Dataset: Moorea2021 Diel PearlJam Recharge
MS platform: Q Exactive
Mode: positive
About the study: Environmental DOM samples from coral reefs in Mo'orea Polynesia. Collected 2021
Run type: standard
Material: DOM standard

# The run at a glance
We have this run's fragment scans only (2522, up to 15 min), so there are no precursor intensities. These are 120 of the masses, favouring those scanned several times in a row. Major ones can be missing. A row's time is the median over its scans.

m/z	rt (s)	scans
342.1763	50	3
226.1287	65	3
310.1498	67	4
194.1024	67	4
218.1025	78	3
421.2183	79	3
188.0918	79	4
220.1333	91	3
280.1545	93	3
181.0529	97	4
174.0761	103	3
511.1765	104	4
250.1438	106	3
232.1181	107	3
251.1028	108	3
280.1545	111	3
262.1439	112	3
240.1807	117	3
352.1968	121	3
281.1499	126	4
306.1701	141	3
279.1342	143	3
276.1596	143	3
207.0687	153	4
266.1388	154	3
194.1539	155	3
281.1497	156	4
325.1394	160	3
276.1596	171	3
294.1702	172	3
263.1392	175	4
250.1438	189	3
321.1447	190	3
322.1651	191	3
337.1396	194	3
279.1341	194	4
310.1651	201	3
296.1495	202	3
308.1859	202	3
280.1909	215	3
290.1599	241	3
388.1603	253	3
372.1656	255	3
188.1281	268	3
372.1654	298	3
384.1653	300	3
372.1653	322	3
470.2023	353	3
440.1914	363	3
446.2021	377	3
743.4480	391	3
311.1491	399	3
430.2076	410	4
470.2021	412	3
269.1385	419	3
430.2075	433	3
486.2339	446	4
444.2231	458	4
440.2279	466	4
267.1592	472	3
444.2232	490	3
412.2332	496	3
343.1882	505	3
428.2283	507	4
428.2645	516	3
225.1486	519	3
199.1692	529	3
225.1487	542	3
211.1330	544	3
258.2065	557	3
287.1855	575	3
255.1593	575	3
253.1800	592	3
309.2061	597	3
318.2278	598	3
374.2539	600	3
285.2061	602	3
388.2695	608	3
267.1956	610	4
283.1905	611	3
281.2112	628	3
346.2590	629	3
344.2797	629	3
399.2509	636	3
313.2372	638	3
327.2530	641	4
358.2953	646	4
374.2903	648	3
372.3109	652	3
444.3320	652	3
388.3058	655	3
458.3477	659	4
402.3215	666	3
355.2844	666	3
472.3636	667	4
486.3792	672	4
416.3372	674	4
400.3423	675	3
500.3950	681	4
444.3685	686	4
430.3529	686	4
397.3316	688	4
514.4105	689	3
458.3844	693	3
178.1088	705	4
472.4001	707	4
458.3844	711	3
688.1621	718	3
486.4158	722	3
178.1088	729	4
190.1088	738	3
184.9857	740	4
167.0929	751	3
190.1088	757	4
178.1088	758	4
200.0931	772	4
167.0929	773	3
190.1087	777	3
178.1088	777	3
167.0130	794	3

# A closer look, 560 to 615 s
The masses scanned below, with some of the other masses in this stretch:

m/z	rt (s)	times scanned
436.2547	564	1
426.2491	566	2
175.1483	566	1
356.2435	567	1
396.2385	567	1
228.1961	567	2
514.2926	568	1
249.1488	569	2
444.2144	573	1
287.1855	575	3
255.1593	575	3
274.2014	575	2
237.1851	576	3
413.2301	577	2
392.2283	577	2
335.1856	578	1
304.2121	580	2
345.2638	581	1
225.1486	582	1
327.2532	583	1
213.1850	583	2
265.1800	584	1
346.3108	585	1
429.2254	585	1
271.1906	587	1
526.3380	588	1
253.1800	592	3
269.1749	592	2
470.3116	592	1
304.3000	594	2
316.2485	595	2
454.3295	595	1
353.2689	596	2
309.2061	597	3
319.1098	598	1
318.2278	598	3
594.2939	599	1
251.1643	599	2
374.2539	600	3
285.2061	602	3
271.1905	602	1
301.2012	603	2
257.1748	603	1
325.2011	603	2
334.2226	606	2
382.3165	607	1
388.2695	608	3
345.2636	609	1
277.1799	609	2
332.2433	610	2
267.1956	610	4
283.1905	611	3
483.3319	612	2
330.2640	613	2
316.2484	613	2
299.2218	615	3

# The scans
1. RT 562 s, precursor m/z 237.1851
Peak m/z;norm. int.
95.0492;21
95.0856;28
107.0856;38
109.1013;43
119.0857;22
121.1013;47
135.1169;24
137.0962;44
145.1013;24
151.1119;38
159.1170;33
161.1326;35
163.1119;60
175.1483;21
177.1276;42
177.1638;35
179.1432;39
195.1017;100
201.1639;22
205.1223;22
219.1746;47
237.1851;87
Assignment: The ion is C15H25O2+. Estimated probability 1.00.
Peaks:
  m/z 237.1851 precursor
  m/z 219.1746 C15H23O+ (loss of H2O)
  m/z 201.1639 C15H21+ (loss of 2 H2O)
  m/z 179.1432 C12H19O+ (loss of C3H6O)
  m/z 177.1638 C13H21+ (loss of C2H4O2)
  m/z 177.1276 C12H17O+ (loss of C3H8O)
  m/z 175.1483 C13H19+ (loss of C2H6O2)
  m/z 163.1119 C11H15O+ (loss of C4H10O)
  m/z 161.1326 C12H17+ (loss of C3H8O2)
  m/z 159.1170 C12H15+
  m/z 151.1119 C10H15O+ (loss of C5H10O)
  m/z 137.0962 C9H13O+
  m/z 135.1169 C10H15+
  m/z 121.1013 C9H13+
  m/z 119.0857 C9H11+
  m/z 109.1013 C8H13+
  m/z 107.0856 C8H11+
  m/z 95.0856 C7H11+
  m/z 95.0492 C6H7O+

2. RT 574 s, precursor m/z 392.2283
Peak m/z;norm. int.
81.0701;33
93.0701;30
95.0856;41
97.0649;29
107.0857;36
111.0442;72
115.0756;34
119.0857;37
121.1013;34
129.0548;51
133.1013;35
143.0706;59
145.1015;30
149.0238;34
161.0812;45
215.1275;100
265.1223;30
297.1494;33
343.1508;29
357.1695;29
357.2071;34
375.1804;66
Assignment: Ion C18H34NO8+, likely [M+NH4]+ of C18H30O8; structure open. Estimated probability 0.92.
Peaks:
  m/z 215.1275 C11H19O4+
  m/z 161.0812 C7H13O4+
  m/z 149.0238 C8H5O3+
  m/z 145.1015 C11H13+
  m/z 143.0706 C7H11O3+
  m/z 133.1013 C10H13+
  m/z 129.0548 C6H9O3+
  m/z 121.1013 C9H13+
  m/z 119.0857 C9H11+
  m/z 115.0756 C6H11O2+
  m/z 111.0442 C6H7O2+
  m/z 107.0857 C8H11+
  m/z 97.0649 C6H9O+
  m/z 95.0856 C7H11+
  m/z 93.0701 C7H9+
  m/z 81.0701 C6H9+

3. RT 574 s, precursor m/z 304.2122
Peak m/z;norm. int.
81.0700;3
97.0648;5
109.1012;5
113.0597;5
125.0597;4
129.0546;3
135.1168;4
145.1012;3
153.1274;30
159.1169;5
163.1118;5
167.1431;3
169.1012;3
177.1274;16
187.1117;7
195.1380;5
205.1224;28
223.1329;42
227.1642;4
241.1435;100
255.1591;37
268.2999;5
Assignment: The ion is C15H30NO5+. Estimated probability 1.00.
Peaks:
  m/z 255.1591 C14H23O4+
  m/z 241.1435 C13H21O4+
  m/z 223.1329 C13H19O3+
  m/z 205.1224 C13H17O2+
  m/z 195.1380 C12H19O2+
  m/z 187.1117 C13H15O+
  m/z 177.1274 C12H17O+
  m/z 163.1118 C11H15O+
  m/z 159.1169 C12H15+
  m/z 153.1274 C10H17O+
  m/z 125.0597 C7H9O2+
  m/z 113.0597 C6H9O2+
  m/z 109.1012 C8H13+
  m/z 97.0648 C6H9O+

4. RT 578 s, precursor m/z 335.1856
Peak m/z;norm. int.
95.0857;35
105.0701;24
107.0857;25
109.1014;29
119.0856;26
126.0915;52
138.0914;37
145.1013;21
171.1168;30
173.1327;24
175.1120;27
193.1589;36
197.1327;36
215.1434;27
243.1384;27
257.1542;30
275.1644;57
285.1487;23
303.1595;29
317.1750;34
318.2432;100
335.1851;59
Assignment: Ion formula probably C19H27O5+. Estimated probability 0.79.
Peaks:
  m/z 335.1851 precursor
  m/z 317.1750 C19H25O4+ (loss of H2O)
  m/z 303.1595 C18H23O4+ (loss of CH4O)
  m/z 285.1487 C18H21O3+
  m/z 275.1644 C17H23O3+ (loss of C2H4O2)
  m/z 257.1542 C17H21O2+ (loss of C2H6O3)
  m/z 243.1384 C16H19O2+ (loss of C3H8O3)
  m/z 215.1434 C15H19O+
  m/z 197.1327 C15H17+
  m/z 193.1589 C13H21O+
  m/z 175.1120 C12H15O+
  m/z 173.1327 C13H17+
  m/z 171.1168 C13H15+
  m/z 145.1013 C11H13+
  m/z 119.0856 C9H11+
  m/z 109.1014 C8H13+
  m/z 107.0857 C8H11+
  m/z 105.0701 C8H9+
  m/z 95.0857 C7H11+

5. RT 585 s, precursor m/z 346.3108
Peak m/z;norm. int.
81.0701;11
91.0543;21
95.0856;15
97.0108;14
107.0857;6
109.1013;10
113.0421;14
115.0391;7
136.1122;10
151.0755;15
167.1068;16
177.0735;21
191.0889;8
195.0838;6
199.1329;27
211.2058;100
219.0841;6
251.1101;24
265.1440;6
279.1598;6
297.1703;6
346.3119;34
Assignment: Ion formula probably C23H40NO+. Estimated probability 0.72.
Peaks:
  m/z 346.3119 precursor
  m/z 211.2058 C14H27O+
  m/z 136.1122 C9H14N+
  m/z 109.1013 C8H13+
  m/z 107.0857 C8H11+
  m/z 95.0856 C7H11+
  m/z 91.0543 C7H7+
  m/z 81.0701 C6H9+

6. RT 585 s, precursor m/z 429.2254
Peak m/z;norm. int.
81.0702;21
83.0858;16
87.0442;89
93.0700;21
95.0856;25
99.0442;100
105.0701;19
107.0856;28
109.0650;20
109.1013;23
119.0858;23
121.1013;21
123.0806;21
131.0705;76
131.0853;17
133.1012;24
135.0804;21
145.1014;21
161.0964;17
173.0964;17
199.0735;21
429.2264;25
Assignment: By mass alone: 145.1014 C11H13+, 135.0804 C9H11O+, 133.1012 C10H13+, 131.0853 C10H11+, 131.0705 C6H11O3+, 123.0806 C8H11O+, 121.1013 C9H13+, 119.0858 C9H11+, 109.1013 C8H13+, 109.0650 C7H9O+, 107.0856 C8H11+, 105.0701 C8H9+, 99.0442 C5H7O2+, 95.0856 C7H11+, 93.0700 C7H9+, 87.0442 C4H7O2+, 83.0858 C6H11+, 81.0702 C6H9+. Tentative formulas, best first: C23H34NaO6+, score 0.17.

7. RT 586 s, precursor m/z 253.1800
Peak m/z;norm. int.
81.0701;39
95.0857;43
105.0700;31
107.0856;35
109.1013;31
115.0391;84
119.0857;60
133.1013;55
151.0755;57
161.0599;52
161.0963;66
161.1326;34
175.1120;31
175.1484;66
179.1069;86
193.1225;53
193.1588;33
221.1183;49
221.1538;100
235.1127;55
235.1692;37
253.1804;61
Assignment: The ion is C15H25O3+. Estimated probability 1.00.
Peaks:
  m/z 253.1804 precursor
  m/z 235.1692 C15H23O2+ (loss of H2O)
  m/z 221.1538 C14H21O2+ (loss of CH4O)
  m/z 193.1588 C13H21O+ (loss of C2H4O2)
  m/z 193.1225 C12H17O2+ (loss of C3H8O)
  m/z 179.1069 C11H15O2+ (loss of C4H10O)
  m/z 175.1484 C13H19+ (loss of C2H6O3)
  m/z 175.1120 C12H15O+
  m/z 161.1326 C12H17+ (loss of C3H8O3)
  m/z 151.0755 C9H11O2+
  m/z 133.1013 C10H13+
  m/z 119.0857 C9H11+
  m/z 115.0391 C5H7O3+
  m/z 109.1013 C8H13+
  m/z 107.0856 C8H11+
  m/z 105.0700 C8H9+
  m/z 95.0857 C7H11+
  m/z 81.0701 C6H9+

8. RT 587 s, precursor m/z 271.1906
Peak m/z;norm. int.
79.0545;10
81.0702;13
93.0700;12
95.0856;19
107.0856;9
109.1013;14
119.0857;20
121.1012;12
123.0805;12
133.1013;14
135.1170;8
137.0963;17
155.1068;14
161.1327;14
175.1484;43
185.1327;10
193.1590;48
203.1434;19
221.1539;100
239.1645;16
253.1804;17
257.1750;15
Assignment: Tentatively the lipid FA 14:2;O2 methyl ester (C15H26O4, [M+H]+). Estimated probability 0.53.
Peaks:
  m/z 257.1750 C14H25O4+ (loss of CH2)
  m/z 253.1804 C15H25O3+ (loss of H2O)
  m/z 239.1645 C14H23O3+ (loss of CH4O)
  m/z 221.1539 C14H21O2+
  m/z 203.1434 C14H19O+
  m/z 193.1590 C13H21O+ (loss of C2H6O3)
  m/z 185.1327 C14H17+
  m/z 175.1484 C13H19+
  m/z 161.1327 C12H17+
  m/z 155.1068 C9H15O2+
  m/z 137.0963 C9H13O+
  m/z 135.1170 C10H15+
  m/z 133.1013 C10H13+
  m/z 123.0805 C8H11O+
  m/z 121.1012 C9H13+
  m/z 119.0857 C9H11+
  m/z 109.1013 C8H13+
  m/z 107.0856 C8H11+
  m/z 95.0856 C7H11+
  m/z 93.0700 C7H9+
  m/z 81.0702 C6H9+
  m/z 79.0545 C6H7+

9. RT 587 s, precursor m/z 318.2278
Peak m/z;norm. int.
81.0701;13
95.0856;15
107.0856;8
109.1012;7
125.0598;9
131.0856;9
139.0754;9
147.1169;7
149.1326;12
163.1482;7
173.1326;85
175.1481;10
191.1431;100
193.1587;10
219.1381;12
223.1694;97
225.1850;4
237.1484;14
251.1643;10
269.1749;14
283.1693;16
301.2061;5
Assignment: Ion C16H32NO5+, likely [M+NH4]+ of C16H28O5; structure open. Estimated probability 0.99.
Peaks:
  m/z 269.1749 C15H25O4+
  m/z 251.1643 C15H23O3+
  m/z 237.1484 C14H21O3+
  m/z 225.1850 C14H25O2+ (loss of C2H7NO3)
  m/z 223.1694 C14H23O2+
  m/z 219.1381 C14H19O2+
  m/z 193.1587 C13H21O+
  m/z 191.1431 C13H19O+
  m/z 175.1481 C13H19+
  m/z 173.1326 C13H17+
  m/z 163.1482 C12H19+
  m/z 149.1326 C11H17+
  m/z 147.1169 C11H15+
  m/z 139.0754 C8H11O2+
  m/z 131.0856 C10H11+
  m/z 125.0598 C7H9O2+
  m/z 109.1012 C8H13+
  m/z 107.0856 C8H11+
  m/z 95.0856 C7H11+
  m/z 81.0701 C6H9+

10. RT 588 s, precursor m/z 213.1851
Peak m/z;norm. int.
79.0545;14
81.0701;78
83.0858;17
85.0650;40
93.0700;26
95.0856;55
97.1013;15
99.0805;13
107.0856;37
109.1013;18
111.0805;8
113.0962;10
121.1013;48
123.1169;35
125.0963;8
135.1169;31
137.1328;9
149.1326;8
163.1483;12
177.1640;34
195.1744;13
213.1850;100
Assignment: Ion C13H25O2+, likely [M+H]+ of C13H24O2; structure open. Estimated probability 0.91.
Peaks:
  m/z 213.1850 precursor
  m/z 195.1744 C13H23O+ (loss of H2O)
  m/z 177.1640 C13H21+ (loss of 2 H2O)
  m/z 163.1483 C12H19+
  m/z 149.1326 C11H17+
  m/z 137.1328 C10H17+ (loss of C3H8O2)
  m/z 135.1169 C10H15+
  m/z 125.0963 C8H13O+ (loss of C5H12O)
  m/z 123.1169 C9H15+ (loss of C4H10O2)
  m/z 113.0962 C7H13O+
  m/z 111.0805 C7H11O+
  m/z 109.1013 C8H13+
  m/z 107.0856 C8H11+
  m/z 99.0805 C6H11O+
  m/z 97.1013 C7H13+
  m/z 95.0856 C7H11+
  m/z 93.0700 C7H9+
  m/z 85.0650 C5H9O+
  m/z 83.0858 C6H11+
  m/z 81.0701 C6H9+
  m/z 79.0545 C6H7+

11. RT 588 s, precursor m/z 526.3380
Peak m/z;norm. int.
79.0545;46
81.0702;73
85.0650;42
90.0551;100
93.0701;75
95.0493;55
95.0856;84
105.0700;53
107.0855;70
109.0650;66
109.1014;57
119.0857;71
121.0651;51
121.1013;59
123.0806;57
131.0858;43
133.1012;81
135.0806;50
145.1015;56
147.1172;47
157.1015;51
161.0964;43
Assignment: Ion formula probably C28H48NO8+. Estimated probability 0.76.
Peaks:
  m/z 161.0964 C11H13O+
  m/z 157.1015 C12H13+
  m/z 147.1172 C11H15+
  m/z 145.1015 C11H13+
  m/z 135.0806 C9H11O+
  m/z 133.1012 C10H13+
  m/z 131.0858 C10H11+
  m/z 123.0806 C8H11O+
  m/z 121.1013 C9H13+
  m/z 121.0651 C8H9O+
  m/z 119.0857 C9H11+
  m/z 109.1014 C8H13+
  m/z 109.0650 C7H9O+
  m/z 107.0855 C8H11+
  m/z 105.0700 C8H9+
  m/z 95.0856 C7H11+
  m/z 95.0493 C6H7O+
  m/z 93.0701 C7H9+
  m/z 90.0551 C3H8NO2+
  m/z 85.0650 C5H9O+
  m/z 81.0702 C6H9+
  m/z 79.0545 C6H7+

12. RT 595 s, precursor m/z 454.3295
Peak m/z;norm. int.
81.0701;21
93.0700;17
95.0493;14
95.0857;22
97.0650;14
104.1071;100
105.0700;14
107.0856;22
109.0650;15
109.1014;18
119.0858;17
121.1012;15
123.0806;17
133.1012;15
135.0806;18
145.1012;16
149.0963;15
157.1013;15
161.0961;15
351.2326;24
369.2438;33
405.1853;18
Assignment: Ion formula probably C22H49NO6P+. This spectrum alone may not be enough to confirm it. Estimated probability 0.69.
Peaks:
  m/z 161.0961 C11H13O+
  m/z 157.1013 C12H13+
  m/z 149.0963 C10H13O+
  m/z 145.1012 C11H13+
  m/z 135.0806 C9H11O+
  m/z 133.1012 C10H13+
  m/z 123.0806 C8H11O+
  m/z 121.1012 C9H13+
  m/z 119.0858 C9H11+
  m/z 109.1014 C8H13+
  m/z 109.0650 C7H9O+
  m/z 107.0856 C8H11+
  m/z 105.0700 C8H9+
  m/z 104.1071 C5H14NO+
  m/z 97.0650 C6H9O+
  m/z 95.0857 C7H11+
  m/z 95.0493 C6H7O+
  m/z 93.0700 C7H9+
  m/z 81.0701 C6H9+

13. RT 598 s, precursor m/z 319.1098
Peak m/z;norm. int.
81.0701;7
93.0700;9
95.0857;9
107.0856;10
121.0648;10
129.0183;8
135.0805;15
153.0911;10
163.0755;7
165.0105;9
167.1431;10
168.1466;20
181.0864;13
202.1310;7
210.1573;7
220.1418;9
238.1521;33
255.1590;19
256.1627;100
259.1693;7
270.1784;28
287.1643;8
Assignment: By mass alone: 153.0911 C9H13O2+, 135.0805 C9H11O+, 121.0648 C8H9O+, 107.0856 C8H11+, 95.0857 C7H11+, 93.0700 C7H9+, 81.0701 C6H9+.

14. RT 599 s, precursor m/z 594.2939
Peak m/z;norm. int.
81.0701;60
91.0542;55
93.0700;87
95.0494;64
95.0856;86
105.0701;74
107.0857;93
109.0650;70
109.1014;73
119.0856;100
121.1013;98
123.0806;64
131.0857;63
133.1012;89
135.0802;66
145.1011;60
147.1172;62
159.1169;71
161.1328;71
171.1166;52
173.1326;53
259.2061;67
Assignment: Ion formula probably C27H48NO11S+. Estimated probability 0.56.
Peaks:
  m/z 259.2061 C18H27O+
  m/z 173.1326 C13H17+
  m/z 171.1166 C13H15+
  m/z 161.1328 C12H17+
  m/z 159.1169 C12H15+
  m/z 147.1172 C11H15+
  m/z 145.1011 C11H13+
  m/z 135.0802 C9H11O+
  m/z 133.1012 C10H13+
  m/z 131.0857 C10H11+
  m/z 123.0806 C8H11O+
  m/z 121.1013 C9H13+
  m/z 119.0856 C9H11+
  m/z 109.1014 C8H13+
  m/z 109.0650 C7H9O+
  m/z 107.0857 C8H11+
  m/z 105.0701 C8H9+
  m/z 95.0856 C7H11+
  m/z 95.0494 C6H7O+
  m/z 93.0700 C7H9+
  m/z 91.0542 C7H7+
  m/z 81.0701 C6H9+

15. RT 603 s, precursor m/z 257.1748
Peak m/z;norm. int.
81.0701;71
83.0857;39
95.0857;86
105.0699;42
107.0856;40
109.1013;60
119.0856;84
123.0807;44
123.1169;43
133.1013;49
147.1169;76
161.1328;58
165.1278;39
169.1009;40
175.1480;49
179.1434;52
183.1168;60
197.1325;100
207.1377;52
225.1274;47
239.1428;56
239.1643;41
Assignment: Ion C14H25O4+, likely [M+H]+ of C14H24O4; structure open. Estimated probability 0.79.
Peaks:
  m/z 239.1643 C14H23O3+ (loss of H2O)
  m/z 207.1377 C13H19O2+
  m/z 179.1434 C12H19O+ (loss of C2H6O3)
  m/z 175.1480 C13H19+
  m/z 169.1009 C13H13+
  m/z 165.1278 C11H17O+ (loss of C3H8O3)
  m/z 161.1328 C12H17+
  m/z 147.1169 C11H15+
  m/z 133.1013 C10H13+
  m/z 123.1169 C9H15+
  m/z 123.0807 C8H11O+
  m/z 119.0856 C9H11+
  m/z 109.1013 C8H13+
  m/z 107.0856 C8H11+
  m/z 105.0699 C8H9+
  m/z 95.0857 C7H11+
  m/z 83.0857 C6H11+
  m/z 81.0701 C6H9+

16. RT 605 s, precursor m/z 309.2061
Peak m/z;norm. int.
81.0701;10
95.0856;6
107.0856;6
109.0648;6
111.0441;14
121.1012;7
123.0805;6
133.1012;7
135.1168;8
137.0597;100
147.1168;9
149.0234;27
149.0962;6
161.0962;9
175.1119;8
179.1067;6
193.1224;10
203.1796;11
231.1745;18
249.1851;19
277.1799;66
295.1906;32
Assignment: The ion is C18H29O4+. Estimated probability 0.98.
Peaks:
  m/z 295.1906 C17H27O4+ (loss of CH2)
  m/z 277.1799 C17H25O3+ (loss of CH4O)
  m/z 249.1851 C16H25O2+ (loss of C2H4O2)
  m/z 231.1745 C16H23O+ (loss of C2H6O3)
  m/z 203.1796 C15H23+
  m/z 193.1224 C12H17O2+
  m/z 179.1067 C11H15O2+
  m/z 175.1119 C12H15O+
  m/z 161.0962 C11H13O+
  m/z 149.0962 C10H13O+
  m/z 149.0234 C8H5O3+
  m/z 147.1168 C11H15+
  m/z 137.0597 C8H9O2+
  m/z 135.1168 C10H15+
  m/z 133.1012 C10H13+
  m/z 123.0805 C8H11O+
  m/z 121.1012 C9H13+
  m/z 111.0441 C6H7O2+
  m/z 109.0648 C7H9O+
  m/z 107.0856 C8H11+
  m/z 95.0856 C7H11+
  m/z 81.0701 C6H9+

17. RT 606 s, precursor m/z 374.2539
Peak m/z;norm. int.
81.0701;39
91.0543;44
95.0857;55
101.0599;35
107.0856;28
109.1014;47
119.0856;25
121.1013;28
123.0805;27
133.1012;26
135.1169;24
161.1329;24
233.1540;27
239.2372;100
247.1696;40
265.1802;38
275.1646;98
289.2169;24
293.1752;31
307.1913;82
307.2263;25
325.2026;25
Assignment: Ion C19H36NO6+, likely [M+NH4]+ of C19H32O6; structure open. Estimated probability 0.99.
Peaks:
  m/z 307.1913 C18H27O4+
  m/z 293.1752 C17H25O4+
  m/z 275.1646 C17H23O3+
  m/z 265.1802 C16H25O3+
  m/z 247.1696 C16H23O2+
  m/z 239.2372 C16H31O+
  m/z 161.1329 C12H17+
  m/z 135.1169 C10H15+
  m/z 133.1012 C10H13+
  m/z 123.0805 C8H11O+
  m/z 121.1013 C9H13+
  m/z 119.0856 C9H11+
  m/z 109.1014 C8H13+
  m/z 107.0856 C8H11+
  m/z 101.0599 C5H9O2+
  m/z 95.0857 C7H11+
  m/z 91.0543 C7H7+
  m/z 81.0701 C6H9+

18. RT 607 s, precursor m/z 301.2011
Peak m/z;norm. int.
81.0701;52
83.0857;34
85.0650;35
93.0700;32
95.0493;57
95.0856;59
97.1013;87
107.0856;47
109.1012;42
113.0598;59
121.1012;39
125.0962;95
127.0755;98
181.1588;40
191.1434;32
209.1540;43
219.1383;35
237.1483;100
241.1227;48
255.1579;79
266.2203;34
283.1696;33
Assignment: This mass peaks at the same time as that of scan 9, and the two masses fit one molecule, C16H28O5, as [M+NH4]+ there and [M+H]+ here. The ion is then C16H29O5+.
Peaks:
  m/z 237.1483 C14H21O3+
  m/z 219.1383 C14H19O2+
  m/z 209.1540 C13H21O2+ (loss of C3H8O3)
  m/z 191.1434 C13H19O+
  m/z 181.1588 C12H21O+
  m/z 127.0755 C7H11O2+
  m/z 125.0962 C8H13O+
  m/z 121.1012 C9H13+
  m/z 113.0598 C6H9O2+
  m/z 109.1012 C8H13+
  m/z 107.0856 C8H11+
  m/z 97.1013 C7H13+
  m/z 95.0856 C7H11+
  m/z 95.0493 C6H7O+
  m/z 93.0700 C7H9+
  m/z 85.0650 C5H9O+
  m/z 83.0857 C6H11+
  m/z 81.0701 C6H9+

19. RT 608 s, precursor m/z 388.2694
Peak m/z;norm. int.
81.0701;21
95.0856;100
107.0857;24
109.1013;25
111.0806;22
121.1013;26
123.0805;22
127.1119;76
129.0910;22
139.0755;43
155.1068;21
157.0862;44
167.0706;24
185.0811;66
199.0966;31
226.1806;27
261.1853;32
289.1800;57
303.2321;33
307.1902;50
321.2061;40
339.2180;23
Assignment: Ion formula probably C20H38NO6+. Estimated probability 0.63.
Peaks:
  m/z 339.2180 C19H31O5+
  m/z 321.2061 C19H29O4+
  m/z 307.1902 C18H27O4+
  m/z 289.1800 C18H25O3+
  m/z 261.1853 C17H25O2+
  m/z 226.1806 C13H24NO2+
  m/z 199.0966 C10H15O4+
  m/z 185.0811 C9H13O4+
  m/z 167.0706 C9H11O3+
  m/z 157.0862 C8H13O3+
  m/z 155.1068 C9H15O2+
  m/z 139.0755 C8H11O2+
  m/z 129.0910 C7H13O2+
  m/z 127.1119 C8H15O+
  m/z 123.0805 C8H11O+
  m/z 121.1013 C9H13+
  m/z 111.0806 C7H11O+
  m/z 109.1013 C8H13+
  m/z 107.0857 C8H11+
  m/z 95.0856 C7H11+
  m/z 81.0701 C6H9+

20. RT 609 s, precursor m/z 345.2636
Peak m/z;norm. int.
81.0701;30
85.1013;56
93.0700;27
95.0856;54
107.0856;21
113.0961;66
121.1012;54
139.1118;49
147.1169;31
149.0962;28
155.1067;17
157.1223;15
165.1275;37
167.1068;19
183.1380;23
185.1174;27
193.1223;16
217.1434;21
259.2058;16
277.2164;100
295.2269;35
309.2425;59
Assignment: Tentatively the lipid FA 18:1;O3 methyl ester (C19H36O5, [M+H]+). Estimated probability 0.54.
Peaks:
  m/z 309.2425 C19H33O3+ (loss of 2 H2O)
  m/z 295.2269 C18H31O3+
  m/z 277.2164 C18H29O2+
  m/z 259.2058 C18H27O+
  m/z 217.1434 C11H21O4+
  m/z 185.1174 C10H17O3+
  m/z 183.1380 C11H19O2+
  m/z 167.1068 C10H15O2+
  m/z 165.1275 C11H17O+
  m/z 157.1223 C9H17O2+
  m/z 155.1067 C9H15O2+
  m/z 149.0962 C10H13O+
  m/z 147.1169 C11H15+
  m/z 139.1118 C9H15O+
  m/z 121.1012 C9H13+
  m/z 113.0961 C7H13O+
  m/z 107.0856 C8H11+
  m/z 95.0856 C7H11+
  m/z 93.0700 C7H9+
  m/z 85.1013 C6H13+
  m/z 81.0701 C6H9+

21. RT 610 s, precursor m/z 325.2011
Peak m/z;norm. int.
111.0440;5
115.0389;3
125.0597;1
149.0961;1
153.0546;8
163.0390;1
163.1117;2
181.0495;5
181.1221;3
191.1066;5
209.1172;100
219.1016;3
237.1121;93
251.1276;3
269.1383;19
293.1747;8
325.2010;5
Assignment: Ion formula probably C18H29O5+. Estimated probability 0.84.
Peaks:
  m/z 325.2010 precursor
  m/z 293.1747 C17H25O4+ (loss of CH4O)
  m/z 269.1383 C14H21O5+ (loss of C4H8)
  m/z 237.1121 C13H17O4+ (loss of C5H12O)
  m/z 209.1172 C12H17O3+
  m/z 191.1066 C12H15O2+
  m/z 181.0495 C9H9O4+
  m/z 153.0546 C8H9O3+
  m/z 111.0440 C6H7O2+

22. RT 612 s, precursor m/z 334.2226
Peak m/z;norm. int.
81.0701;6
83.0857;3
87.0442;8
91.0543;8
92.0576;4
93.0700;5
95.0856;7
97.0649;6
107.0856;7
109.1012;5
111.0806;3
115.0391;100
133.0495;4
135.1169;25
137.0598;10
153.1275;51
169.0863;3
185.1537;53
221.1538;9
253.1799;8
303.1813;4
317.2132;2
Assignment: Ion C16H32NO6+, likely [M+NH4]+ of C16H28O6; structure open. Estimated probability 0.92.
Peaks:
  m/z 303.1813 C15H27O6+ (loss of CH5N)
  m/z 253.1799 C15H25O3+
  m/z 221.1538 C14H21O2+
  m/z 185.1537 C11H21O2+
  m/z 153.1275 C10H17O+
  m/z 137.0598 C8H9O2+
  m/z 135.1169 C10H15+
  m/z 115.0391 C5H7O3+
  m/z 109.1012 C8H13+
  m/z 107.0856 C8H11+
  m/z 97.0649 C6H9O+
  m/z 95.0856 C7H11+
  m/z 93.0700 C7H9+
  m/z 91.0543 C7H7+
  m/z 87.0442 C4H7O2+
  m/z 81.0701 C6H9+

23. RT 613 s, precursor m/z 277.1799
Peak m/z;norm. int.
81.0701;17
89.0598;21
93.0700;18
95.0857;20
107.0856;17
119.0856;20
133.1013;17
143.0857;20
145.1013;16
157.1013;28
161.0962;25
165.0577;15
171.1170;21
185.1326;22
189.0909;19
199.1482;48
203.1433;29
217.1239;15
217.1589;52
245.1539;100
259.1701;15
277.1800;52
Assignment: The ion is C17H25O3+. Estimated probability 1.00.
Peaks:
  m/z 277.1800 precursor
  m/z 259.1701 C17H23O2+ (loss of H2O)
  m/z 245.1539 C16H21O2+ (loss of CH4O)
  m/z 217.1589 C15H21O+ (loss of C2H4O2)
  m/z 203.1433 C14H19O+ (loss of C3H6O2)
  m/z 199.1482 C15H19+ (loss of C2H6O3)
  m/z 189.0909 C12H13O2+ (loss of C5H12O)
  m/z 185.1326 C14H17+ (loss of C3H8O3)
  m/z 171.1170 C13H15+
  m/z 161.0962 C11H13O+
  m/z 157.1013 C12H13+
  m/z 145.1013 C11H13+
  m/z 143.0857 C11H11+
  m/z 133.1013 C10H13+
  m/z 119.0856 C9H11+
  m/z 107.0856 C8H11+
  m/z 95.0857 C7H11+
  m/z 93.0700 C7H9+
  m/z 81.0701 C6H9+

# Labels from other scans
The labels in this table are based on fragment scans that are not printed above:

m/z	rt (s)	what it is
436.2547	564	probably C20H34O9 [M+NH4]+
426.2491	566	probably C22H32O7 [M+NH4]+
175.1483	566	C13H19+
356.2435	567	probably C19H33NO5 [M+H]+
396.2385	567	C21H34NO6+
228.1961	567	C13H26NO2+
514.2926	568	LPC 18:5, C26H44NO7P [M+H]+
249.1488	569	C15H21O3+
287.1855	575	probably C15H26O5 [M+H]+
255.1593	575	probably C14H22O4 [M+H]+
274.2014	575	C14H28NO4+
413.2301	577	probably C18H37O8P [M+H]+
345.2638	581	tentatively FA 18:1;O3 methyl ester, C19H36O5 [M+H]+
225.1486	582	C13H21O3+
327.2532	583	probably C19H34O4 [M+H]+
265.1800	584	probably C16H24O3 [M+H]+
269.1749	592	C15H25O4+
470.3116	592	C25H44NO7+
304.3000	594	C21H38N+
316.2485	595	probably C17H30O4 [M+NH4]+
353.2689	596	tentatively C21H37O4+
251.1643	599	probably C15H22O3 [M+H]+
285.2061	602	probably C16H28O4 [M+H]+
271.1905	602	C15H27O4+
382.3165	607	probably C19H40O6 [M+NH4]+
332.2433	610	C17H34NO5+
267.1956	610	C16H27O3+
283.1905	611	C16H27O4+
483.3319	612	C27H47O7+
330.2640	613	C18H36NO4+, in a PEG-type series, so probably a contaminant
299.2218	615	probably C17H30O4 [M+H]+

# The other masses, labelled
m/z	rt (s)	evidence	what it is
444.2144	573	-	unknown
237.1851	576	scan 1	C15H25O2+
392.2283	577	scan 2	probably C18H30O8 [M+NH4]+
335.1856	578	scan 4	tentatively C19H27O5+
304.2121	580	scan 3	C15H30NO5+
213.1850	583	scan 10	probably C13H24O2 [M+H]+
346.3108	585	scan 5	tentatively C23H40NO+
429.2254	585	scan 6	unknown
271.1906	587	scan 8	tentatively FA 14:2;O2 methyl ester, C15H26O4 [M+H]+
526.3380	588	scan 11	tentatively C28H48NO8+
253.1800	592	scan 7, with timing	probably [M+H-H2O]+ of the molecule that gives 271.1906 (tentatively FA 14:2;O2 methyl ester)
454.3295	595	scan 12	tentatively C22H49NO6P+
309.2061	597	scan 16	C18H29O4+
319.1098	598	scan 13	unknown
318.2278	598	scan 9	probably C16H28O5 [M+NH4]+
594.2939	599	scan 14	tentatively C27H48NO11S+
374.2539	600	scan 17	probably C19H32O6 [M+NH4]+
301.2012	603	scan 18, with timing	probably [M+H]+ of the molecule that gives 318.2278 (C16H28O5)
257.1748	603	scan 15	probably C14H24O4 [M+H]+
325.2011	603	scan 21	tentatively C18H29O5+
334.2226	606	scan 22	probably C16H28O6 [M+NH4]+
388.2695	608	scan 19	tentatively C20H38NO6+
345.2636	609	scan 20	tentatively FA 18:1;O3 methyl ester, C19H36O5 [M+H]+
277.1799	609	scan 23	C17H25O3+
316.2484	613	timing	probably [M+NH4]+ of the molecule that gives 299.2218 (C17H30O4)

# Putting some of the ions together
- At 587 s, 2 masses probably come from one molecule, tentatively FA 14:2;O2 methyl ester (C15H26O4): 271.1906 [M+H]+ and 253.1800 [M+H-H2O]+.
- At 598 s, 2 masses probably come from one molecule, C16H28O5: 318.2278 [M+NH4]+ and 301.2012 [M+H]+.
- At 615 s, 2 masses probably come from one molecule, C17H30O4: 299.2218 [M+H]+ and 316.2484 [M+NH4]+.